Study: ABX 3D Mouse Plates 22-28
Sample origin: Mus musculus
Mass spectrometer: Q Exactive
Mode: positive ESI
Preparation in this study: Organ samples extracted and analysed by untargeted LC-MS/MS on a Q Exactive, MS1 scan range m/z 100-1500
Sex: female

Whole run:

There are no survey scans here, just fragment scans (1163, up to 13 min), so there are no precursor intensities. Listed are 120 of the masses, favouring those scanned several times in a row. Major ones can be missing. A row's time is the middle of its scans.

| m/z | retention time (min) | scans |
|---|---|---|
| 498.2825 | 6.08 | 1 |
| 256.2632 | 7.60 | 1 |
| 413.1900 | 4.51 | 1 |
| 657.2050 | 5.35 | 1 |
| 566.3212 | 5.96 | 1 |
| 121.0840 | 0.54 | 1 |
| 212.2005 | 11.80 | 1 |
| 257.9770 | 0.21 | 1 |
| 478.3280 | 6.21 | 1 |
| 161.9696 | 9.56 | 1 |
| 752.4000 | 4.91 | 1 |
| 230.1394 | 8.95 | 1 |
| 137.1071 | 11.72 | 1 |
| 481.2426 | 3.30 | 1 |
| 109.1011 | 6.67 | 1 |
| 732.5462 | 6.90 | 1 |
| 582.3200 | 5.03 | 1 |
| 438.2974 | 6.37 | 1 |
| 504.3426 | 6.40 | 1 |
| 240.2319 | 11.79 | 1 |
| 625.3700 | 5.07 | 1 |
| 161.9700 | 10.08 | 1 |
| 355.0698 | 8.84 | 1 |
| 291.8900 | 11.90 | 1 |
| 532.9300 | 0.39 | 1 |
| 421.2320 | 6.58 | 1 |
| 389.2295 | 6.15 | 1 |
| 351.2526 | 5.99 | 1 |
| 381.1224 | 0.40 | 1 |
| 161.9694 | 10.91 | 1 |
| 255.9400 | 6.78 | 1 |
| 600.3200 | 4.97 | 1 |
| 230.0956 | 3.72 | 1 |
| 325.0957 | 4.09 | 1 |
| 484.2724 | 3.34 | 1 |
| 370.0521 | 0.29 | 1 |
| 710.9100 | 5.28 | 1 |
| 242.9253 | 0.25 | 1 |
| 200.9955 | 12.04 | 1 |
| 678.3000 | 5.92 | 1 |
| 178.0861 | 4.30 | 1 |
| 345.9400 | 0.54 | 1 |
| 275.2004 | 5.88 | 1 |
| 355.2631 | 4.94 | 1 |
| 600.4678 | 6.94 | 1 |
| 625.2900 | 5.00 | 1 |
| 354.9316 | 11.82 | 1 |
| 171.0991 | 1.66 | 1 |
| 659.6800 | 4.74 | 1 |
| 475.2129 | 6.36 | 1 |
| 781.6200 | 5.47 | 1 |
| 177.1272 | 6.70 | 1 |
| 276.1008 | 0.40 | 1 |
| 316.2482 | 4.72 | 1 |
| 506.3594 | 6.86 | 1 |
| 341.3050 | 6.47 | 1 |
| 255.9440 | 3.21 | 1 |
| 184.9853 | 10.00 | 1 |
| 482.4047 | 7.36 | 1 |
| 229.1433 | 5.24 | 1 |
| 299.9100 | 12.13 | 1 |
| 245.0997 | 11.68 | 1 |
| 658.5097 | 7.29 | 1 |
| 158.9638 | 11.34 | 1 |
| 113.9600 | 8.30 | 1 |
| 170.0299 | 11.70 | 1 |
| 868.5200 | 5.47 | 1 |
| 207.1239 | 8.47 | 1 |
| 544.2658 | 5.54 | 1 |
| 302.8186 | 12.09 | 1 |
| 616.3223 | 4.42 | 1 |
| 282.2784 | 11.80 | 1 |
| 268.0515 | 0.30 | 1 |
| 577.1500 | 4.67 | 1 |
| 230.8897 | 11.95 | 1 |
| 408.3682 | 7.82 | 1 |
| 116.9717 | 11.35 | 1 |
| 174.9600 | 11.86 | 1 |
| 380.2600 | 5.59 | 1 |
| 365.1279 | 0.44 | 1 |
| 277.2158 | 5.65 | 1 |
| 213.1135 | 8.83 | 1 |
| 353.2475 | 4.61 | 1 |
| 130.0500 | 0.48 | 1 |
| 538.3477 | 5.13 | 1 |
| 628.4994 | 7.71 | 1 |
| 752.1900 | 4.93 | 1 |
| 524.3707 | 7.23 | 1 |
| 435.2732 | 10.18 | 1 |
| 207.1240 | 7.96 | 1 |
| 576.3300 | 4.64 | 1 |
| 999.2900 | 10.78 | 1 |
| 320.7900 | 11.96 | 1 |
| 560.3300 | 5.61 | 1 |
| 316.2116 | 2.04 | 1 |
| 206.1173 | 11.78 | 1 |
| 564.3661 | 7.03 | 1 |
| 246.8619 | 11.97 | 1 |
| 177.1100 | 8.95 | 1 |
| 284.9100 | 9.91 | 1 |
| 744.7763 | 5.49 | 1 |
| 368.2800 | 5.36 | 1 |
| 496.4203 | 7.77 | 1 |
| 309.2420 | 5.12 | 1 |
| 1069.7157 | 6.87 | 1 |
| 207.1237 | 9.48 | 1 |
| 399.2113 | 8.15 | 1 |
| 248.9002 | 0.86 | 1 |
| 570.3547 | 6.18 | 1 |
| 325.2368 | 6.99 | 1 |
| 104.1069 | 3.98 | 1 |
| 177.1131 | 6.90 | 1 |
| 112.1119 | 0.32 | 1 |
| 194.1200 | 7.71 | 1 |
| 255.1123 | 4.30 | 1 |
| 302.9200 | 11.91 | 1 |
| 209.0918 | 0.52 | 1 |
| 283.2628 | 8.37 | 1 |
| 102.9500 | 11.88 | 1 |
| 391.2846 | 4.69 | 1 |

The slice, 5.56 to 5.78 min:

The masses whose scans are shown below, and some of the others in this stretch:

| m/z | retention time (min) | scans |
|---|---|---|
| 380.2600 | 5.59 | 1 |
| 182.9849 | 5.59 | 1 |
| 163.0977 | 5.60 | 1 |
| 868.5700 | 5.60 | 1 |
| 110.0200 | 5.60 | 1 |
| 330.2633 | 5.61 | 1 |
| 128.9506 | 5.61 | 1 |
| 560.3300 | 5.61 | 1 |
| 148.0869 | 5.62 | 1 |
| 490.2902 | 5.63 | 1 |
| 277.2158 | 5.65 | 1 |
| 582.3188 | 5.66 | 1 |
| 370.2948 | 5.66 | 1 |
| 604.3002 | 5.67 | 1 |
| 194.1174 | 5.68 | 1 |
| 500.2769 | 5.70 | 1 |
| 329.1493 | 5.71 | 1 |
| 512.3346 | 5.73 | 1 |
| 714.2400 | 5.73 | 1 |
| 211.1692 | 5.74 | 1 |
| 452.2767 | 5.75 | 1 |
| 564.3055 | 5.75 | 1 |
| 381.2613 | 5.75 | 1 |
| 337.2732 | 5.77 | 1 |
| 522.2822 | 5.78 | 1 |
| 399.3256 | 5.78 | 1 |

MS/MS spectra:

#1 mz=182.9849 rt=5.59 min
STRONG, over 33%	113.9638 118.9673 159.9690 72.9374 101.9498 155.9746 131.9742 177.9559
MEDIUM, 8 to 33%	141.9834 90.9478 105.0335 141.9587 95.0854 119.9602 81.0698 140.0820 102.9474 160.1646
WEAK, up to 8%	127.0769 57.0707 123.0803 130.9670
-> Reads as inorganic or metal-containing ion.

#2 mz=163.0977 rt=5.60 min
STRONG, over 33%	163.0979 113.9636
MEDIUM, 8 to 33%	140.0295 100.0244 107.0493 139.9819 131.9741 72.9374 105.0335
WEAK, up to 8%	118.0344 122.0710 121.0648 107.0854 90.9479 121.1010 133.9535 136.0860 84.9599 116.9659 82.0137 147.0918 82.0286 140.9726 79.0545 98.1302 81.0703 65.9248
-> Tentative composition C8H11N4+. This spectrum alone may not be enough to confirm it. Some main peaks are unassigned, so the spectrum may be mixed.

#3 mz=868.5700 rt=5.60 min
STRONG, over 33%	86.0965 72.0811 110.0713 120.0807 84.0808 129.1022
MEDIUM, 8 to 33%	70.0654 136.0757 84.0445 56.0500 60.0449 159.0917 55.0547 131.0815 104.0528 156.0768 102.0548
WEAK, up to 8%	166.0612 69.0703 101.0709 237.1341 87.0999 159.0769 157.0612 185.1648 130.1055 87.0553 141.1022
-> By mass alone: 159.0917 C10H11N2+, 159.0769 C6H11N2O3+, 156.0768 C6H10N3O2+, 136.0757 C8H10NO+, 131.0815 C5H11N2O2+, 129.1022 C6H13N2O+, 120.0807 C8H10N+, 110.0713 C5H8N3+, 102.0548 C4H8NO2+, 101.0709 C4H9N2O+, 86.0965 C5H12N+, 84.0808 C5H10N+, 84.0445 C4H6NO+, 72.0811 C4H10N+, 70.0654 C4H8N+, 69.0703 C5H9+, 60.0449 C2H6NO+, 56.0500 C3H6N+, 55.0547 C4H7+. Often a marker: 136.0757 (tyrosine immonium), 120.0807 (phenylalanine immonium), 110.0713 (histidine immonium); isomers are possible. No confident formula. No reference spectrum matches.

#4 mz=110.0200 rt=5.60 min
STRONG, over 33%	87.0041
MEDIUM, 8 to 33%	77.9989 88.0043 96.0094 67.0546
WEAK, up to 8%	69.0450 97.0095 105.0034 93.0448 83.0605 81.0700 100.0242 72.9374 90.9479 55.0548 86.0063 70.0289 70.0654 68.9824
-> Reads as inorganic or metal-containing ion. This scan alone may not settle the call.

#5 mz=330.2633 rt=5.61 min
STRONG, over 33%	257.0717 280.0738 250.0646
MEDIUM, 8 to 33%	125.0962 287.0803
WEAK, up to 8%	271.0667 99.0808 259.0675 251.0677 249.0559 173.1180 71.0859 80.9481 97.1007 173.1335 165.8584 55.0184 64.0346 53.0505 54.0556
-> Tentative composition C18H36NO4+. This scan alone may not settle the call. Some main peaks are unassigned, so the spectrum may be mixed.

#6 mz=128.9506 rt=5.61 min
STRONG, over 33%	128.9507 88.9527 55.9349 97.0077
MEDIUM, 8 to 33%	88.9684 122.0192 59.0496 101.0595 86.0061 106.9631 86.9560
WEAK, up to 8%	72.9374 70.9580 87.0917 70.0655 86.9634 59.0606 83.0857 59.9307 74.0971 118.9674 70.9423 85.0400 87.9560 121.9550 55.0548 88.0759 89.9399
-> Reads as inorganic or metal-containing ion.

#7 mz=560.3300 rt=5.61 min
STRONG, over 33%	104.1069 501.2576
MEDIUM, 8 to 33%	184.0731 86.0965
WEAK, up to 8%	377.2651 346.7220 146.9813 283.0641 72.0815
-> Likely the lipid LPC 18:1;O (C26H52NO8P, [M+Na]+). Another ion of the same compound would help confirm this.
Fragment ions:
72.0815 C4H10N+
86.0965 C5H12N+
104.1069 C5H14NO+
146.9813 C2H5NaO4P+
377.2651 C21H38NaO4+ loss of C5H14NO4P
501.2576 C23H43NaO8P+ loss of C3H9N

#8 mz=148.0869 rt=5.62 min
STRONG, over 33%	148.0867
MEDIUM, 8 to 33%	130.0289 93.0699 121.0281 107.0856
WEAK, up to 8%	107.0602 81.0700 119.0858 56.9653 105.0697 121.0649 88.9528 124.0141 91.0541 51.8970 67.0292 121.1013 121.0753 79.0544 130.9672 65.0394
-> Tentative composition C8H10N3+.

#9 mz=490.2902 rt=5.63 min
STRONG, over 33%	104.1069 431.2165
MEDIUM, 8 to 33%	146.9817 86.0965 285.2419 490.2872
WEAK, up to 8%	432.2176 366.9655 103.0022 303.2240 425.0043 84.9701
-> C22H46NO7P, seen as [M+Na]+: LPC 14:0. The spectrum gives chain length, not branching or attachment site. Compound class: lysophosphatidylcholine.
Fragment ions:
86.0965 C5H12N+
104.1069 C5H14NO+
146.9817 C2H5NaO4P+
285.2419 C17H33O3+
431.2165 C19H37NaO7P+ loss of C3H9N
490.2872 precursor

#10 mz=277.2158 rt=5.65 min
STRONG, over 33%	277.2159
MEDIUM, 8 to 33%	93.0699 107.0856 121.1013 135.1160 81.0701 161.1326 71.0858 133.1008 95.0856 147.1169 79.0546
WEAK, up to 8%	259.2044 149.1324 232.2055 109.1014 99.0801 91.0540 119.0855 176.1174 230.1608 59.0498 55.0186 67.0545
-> The ion is C18H29O2+. Class: Fatty Acyls.
Fragment ions:
55.0186 C3H3O+
59.0498 C3H7O+
67.0545 C5H7+
71.0858 C5H11+
79.0546 C6H7+ loss of C12H22O2
81.0701 C6H9+ loss of C12H20O2
91.0540 C7H7+ loss of C11H22O2
93.0699 C7H9+ loss of C11H20O2
95.0856 C7H11+ loss of C11H18O2
99.0801 C6H11O+ loss of C12H18O
107.0856 C8H11+ loss of C10H18O2
109.1014 C8H13+ loss of C10H16O2
119.0855 C9H11+ loss of C9H18O2
121.1013 C9H13+ loss of C9H16O2
133.1008 C10H13+ loss of C8H16O2
135.1160 C10H15+ loss of C8H14O2
147.1169 C11H15+ loss of C7H14O2
149.1324 C11H17+ loss of C7H12O2
161.1326 C12H17+ loss of C6H12O2
277.2159 precursor

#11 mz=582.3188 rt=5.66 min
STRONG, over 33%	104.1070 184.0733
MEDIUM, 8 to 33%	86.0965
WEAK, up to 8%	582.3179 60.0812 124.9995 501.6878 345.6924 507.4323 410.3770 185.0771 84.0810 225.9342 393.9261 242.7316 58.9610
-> Tentative composition C30H49NO8P+. Class: Glycerophospholipids.
Fragment ions:
60.0812 C3H10N+
86.0965 C5H12N+
104.1070 C5H14NO+
124.9995 C2H6O4P+
184.0733 C5H15NO4P+
582.3179 precursor

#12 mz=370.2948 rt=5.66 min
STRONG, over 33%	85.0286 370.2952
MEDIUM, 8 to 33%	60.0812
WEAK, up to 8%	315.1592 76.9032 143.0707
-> The ion is C21H40NO4+.
Fragment ions:
60.0812 C3H10N+
85.0286 C4H5O2+
370.2952 precursor

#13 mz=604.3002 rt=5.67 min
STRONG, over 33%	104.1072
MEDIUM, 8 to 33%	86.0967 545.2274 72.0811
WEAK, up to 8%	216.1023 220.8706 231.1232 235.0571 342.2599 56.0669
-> Tentative composition C30H48NNaO8P+. Another ion of the same compound would help confirm this.
Fragment ions:
72.0811 C4H10N+
86.0967 C5H12N+
104.1072 C5H14NO+
216.1023 C13H14NO2+
231.1232 C11H19O5+
545.2274 C27H39NaO8P+ loss of C3H9N

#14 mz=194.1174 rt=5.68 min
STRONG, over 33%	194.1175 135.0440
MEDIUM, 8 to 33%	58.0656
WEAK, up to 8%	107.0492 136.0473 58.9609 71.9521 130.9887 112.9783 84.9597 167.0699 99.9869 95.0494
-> [M]+ of C11H16NO2; best candidate, uncertain: (4-carboxyphenyl)methyl-trimethylazanium, C[N+](C)(C)Cc1ccc(C(=O)O)cc1.
Fragment ions:
58.0656 C3H8N+ loss of C8H8O2
107.0492 C7H7O+ loss of C4H9NO
135.0440 C8H7O2+ loss of C3H9N
194.1175 precursor
Candidates for C11H16NO2 [M]+, with the chance of each:
(4-carboxyphenyl)methyl-trimethylazanium, C[N+](C)(C)Cc1ccc(C(=O)O)cc1 (0.57)
(3-carboxyphenyl)methyl-trimethylazanium, C[N+](C)(C)Cc1cccc(C(=O)O)c1 (0.06)
other (0.37)

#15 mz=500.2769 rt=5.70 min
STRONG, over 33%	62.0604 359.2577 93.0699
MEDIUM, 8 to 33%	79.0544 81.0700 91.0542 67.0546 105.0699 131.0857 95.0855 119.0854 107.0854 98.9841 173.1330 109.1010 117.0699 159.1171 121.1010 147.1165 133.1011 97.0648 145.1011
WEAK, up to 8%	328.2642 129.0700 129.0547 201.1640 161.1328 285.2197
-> Fragments are those of a lysophosphatidylethanolamine. Mass fits LPE 20:5, C25H42NO7P, as [M+H]+.
Fragment ions:
62.0604 C2H8NO+
67.0546 C5H7+
79.0544 C6H7+
81.0700 C6H9+
91.0542 C7H7+
93.0699 C7H9+
95.0855 C7H11+
97.0648 C6H9O+
98.9841 H4O4P+
105.0699 C8H9+
107.0854 C8H11+
109.1010 C8H13+
117.0699 C9H9+
119.0854 C9H11+
121.1010 C9H13+
129.0547 C6H9O3+
129.0700 C10H9+
131.0857 C10H11+
133.1011 C10H13+
145.1011 C11H13+
147.1165 C11H15+
159.1171 C12H15+
161.1328 C12H17+
173.1330 C13H17+
201.1640 C15H21+
328.2642 C22H34NO+ loss of C3H9O6P
359.2577 C23H35O3+ loss of C2H8NO4P

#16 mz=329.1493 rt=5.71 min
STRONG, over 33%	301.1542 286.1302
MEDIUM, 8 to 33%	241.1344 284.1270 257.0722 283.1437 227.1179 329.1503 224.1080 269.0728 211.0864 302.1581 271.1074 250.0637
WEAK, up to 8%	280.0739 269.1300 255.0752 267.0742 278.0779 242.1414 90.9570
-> Ion C18H21N2O4+, likely [M+H]+ of C18H20N2O4; structure open.
Fragment ions:
211.0864 C13H11N2O+ loss of C5H10O3
227.1179 C14H15N2O+ loss of C4H6O3
241.1344 C15H17N2O+ loss of C3H4O3
271.1074 C15H15N2O3+ loss of C3H6O
283.1437 C17H19N2O2+ loss of CH2O2
286.1302 C16H18N2O3+•
301.1542 C17H21N2O3+ loss of CO
329.1503 precursor
Candidates for C18H20N2O4 [M+H]+, with the chance of each:
C=CC1=C(C)C(=Cc2[nH]c(C=O)c(CCC(=O)OC)c2C)NC1=O (0.07)
C=CC1=C(C)C(=O)NC1=Cc1[nH]c(C=O)c(CCC(=O)OC)c1C (0.06)
CCC1=C(C)C(=O)n2c1cc1c(C)c(CCC(=O)O)c(C)n1c2=O (0.04)
CCC1=C(C)C(=O)n2c1cc1c(C)c(CC(=O)OC)c(C)n1c2=O (0.03)
CCC1=C2CCc3c([nH]c(C=O)c3CCC(=O)OC)C=C2NC1=O (0.03)
other (0.77)

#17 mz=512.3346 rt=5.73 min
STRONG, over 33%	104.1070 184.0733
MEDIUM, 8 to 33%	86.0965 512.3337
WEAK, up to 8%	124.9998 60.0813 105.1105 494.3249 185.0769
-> A weak lead: LPC 16:0;O, C24H50NO8P, [M+H]+.
Fragment ions:
60.0813 C3H10N+
86.0965 C5H12N+
104.1070 C5H14NO+
124.9998 C2H6O4P+
184.0733 C5H15NO4P+
494.3249 C24H49NO7P+ loss of H2O
512.3337 precursor

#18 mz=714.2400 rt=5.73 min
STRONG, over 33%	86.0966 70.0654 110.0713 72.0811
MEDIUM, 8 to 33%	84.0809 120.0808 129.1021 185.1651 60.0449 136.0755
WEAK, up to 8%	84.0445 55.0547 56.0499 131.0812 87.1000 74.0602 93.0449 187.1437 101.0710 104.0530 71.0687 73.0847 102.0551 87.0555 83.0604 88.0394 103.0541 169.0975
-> By mass alone: 136.0755 C8H10NO+, 129.1021 C6H13N2O+, 120.0808 C8H10N+, 110.0713 C5H8N3+, 86.0966 C5H12N+, 84.0809 C5H10N+, 84.0445 C4H6NO+, 72.0811 C4H10N+, 70.0654 C4H8N+, 60.0449 C2H6NO+, 55.0547 C4H7+. Often a marker: 120.0808 (phenylalanine immonium), 110.0713 (histidine immonium), 86.0966 (leucine or isoleucine immonium); isomers are possible. Candidate ion formulas, none certain: C36H36N5O11+, score 0.10. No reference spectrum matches.

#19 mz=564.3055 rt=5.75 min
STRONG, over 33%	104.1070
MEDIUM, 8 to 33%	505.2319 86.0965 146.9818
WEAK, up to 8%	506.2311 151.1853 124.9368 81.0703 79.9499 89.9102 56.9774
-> A weak lead: LPC 20:5, C28H48NO7P, [M+Na]+.
Fragment ions:
86.0965 C5H12N+
104.1070 C5H14NO+
146.9818 C2H5NaO4P+
505.2319 C25H39NaO7P+ loss of C3H9N

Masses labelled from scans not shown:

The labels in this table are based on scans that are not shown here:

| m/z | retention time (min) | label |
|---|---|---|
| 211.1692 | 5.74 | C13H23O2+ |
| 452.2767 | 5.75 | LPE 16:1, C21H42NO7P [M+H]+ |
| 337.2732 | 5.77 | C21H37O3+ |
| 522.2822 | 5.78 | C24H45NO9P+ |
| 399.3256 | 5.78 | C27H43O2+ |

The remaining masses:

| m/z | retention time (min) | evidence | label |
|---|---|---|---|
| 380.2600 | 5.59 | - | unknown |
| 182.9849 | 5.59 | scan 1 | probably an inorganic or metal-containing ion |
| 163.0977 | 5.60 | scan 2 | tentatively C8H11N4+ (the spectrum may be mixed) |
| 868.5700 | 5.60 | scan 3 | unknown |
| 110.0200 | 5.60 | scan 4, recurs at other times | probably an inorganic or metal-containing ion (perhaps background, or a peak's tail) |
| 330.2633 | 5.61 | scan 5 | tentatively C18H36NO4+ (the spectrum may be mixed) |
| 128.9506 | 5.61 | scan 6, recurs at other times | probably an inorganic or metal-containing ion (perhaps background, or a peak's tail) |
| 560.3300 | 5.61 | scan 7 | likely LPC 18:1;O, C26H52NO8P [M+Na]+ |
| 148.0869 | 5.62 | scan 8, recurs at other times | tentatively C8H10N3+ (perhaps background, or a peak's tail) |
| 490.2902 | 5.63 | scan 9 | putatively LPC 14:0, C22H46NO7P [M+Na]+ |
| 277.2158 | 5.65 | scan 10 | C18H29O2+ |
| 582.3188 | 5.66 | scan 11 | tentatively C30H49NO8P+ |
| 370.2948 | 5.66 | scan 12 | C21H40NO4+ |
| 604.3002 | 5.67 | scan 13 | tentatively C30H48NNaO8P+ |
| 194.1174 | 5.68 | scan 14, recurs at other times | tentatively (4-carboxyphenyl)methyl-trimethylazanium, C11H16NO2 [M]+, usually a lab contaminant (perhaps background, or a peak's tail) |
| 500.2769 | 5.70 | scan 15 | LPE 20:5, C25H42NO7P [M+H]+ |
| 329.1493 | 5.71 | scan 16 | probably C18H20N2O4 [M+H]+ |
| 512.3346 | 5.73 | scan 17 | tentatively LPC 16:0;O, C24H50NO8P [M+H]+ |
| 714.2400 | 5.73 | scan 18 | unknown |
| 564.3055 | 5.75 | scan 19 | tentatively LPC 20:5, C28H48NO7P [M+Na]+ |
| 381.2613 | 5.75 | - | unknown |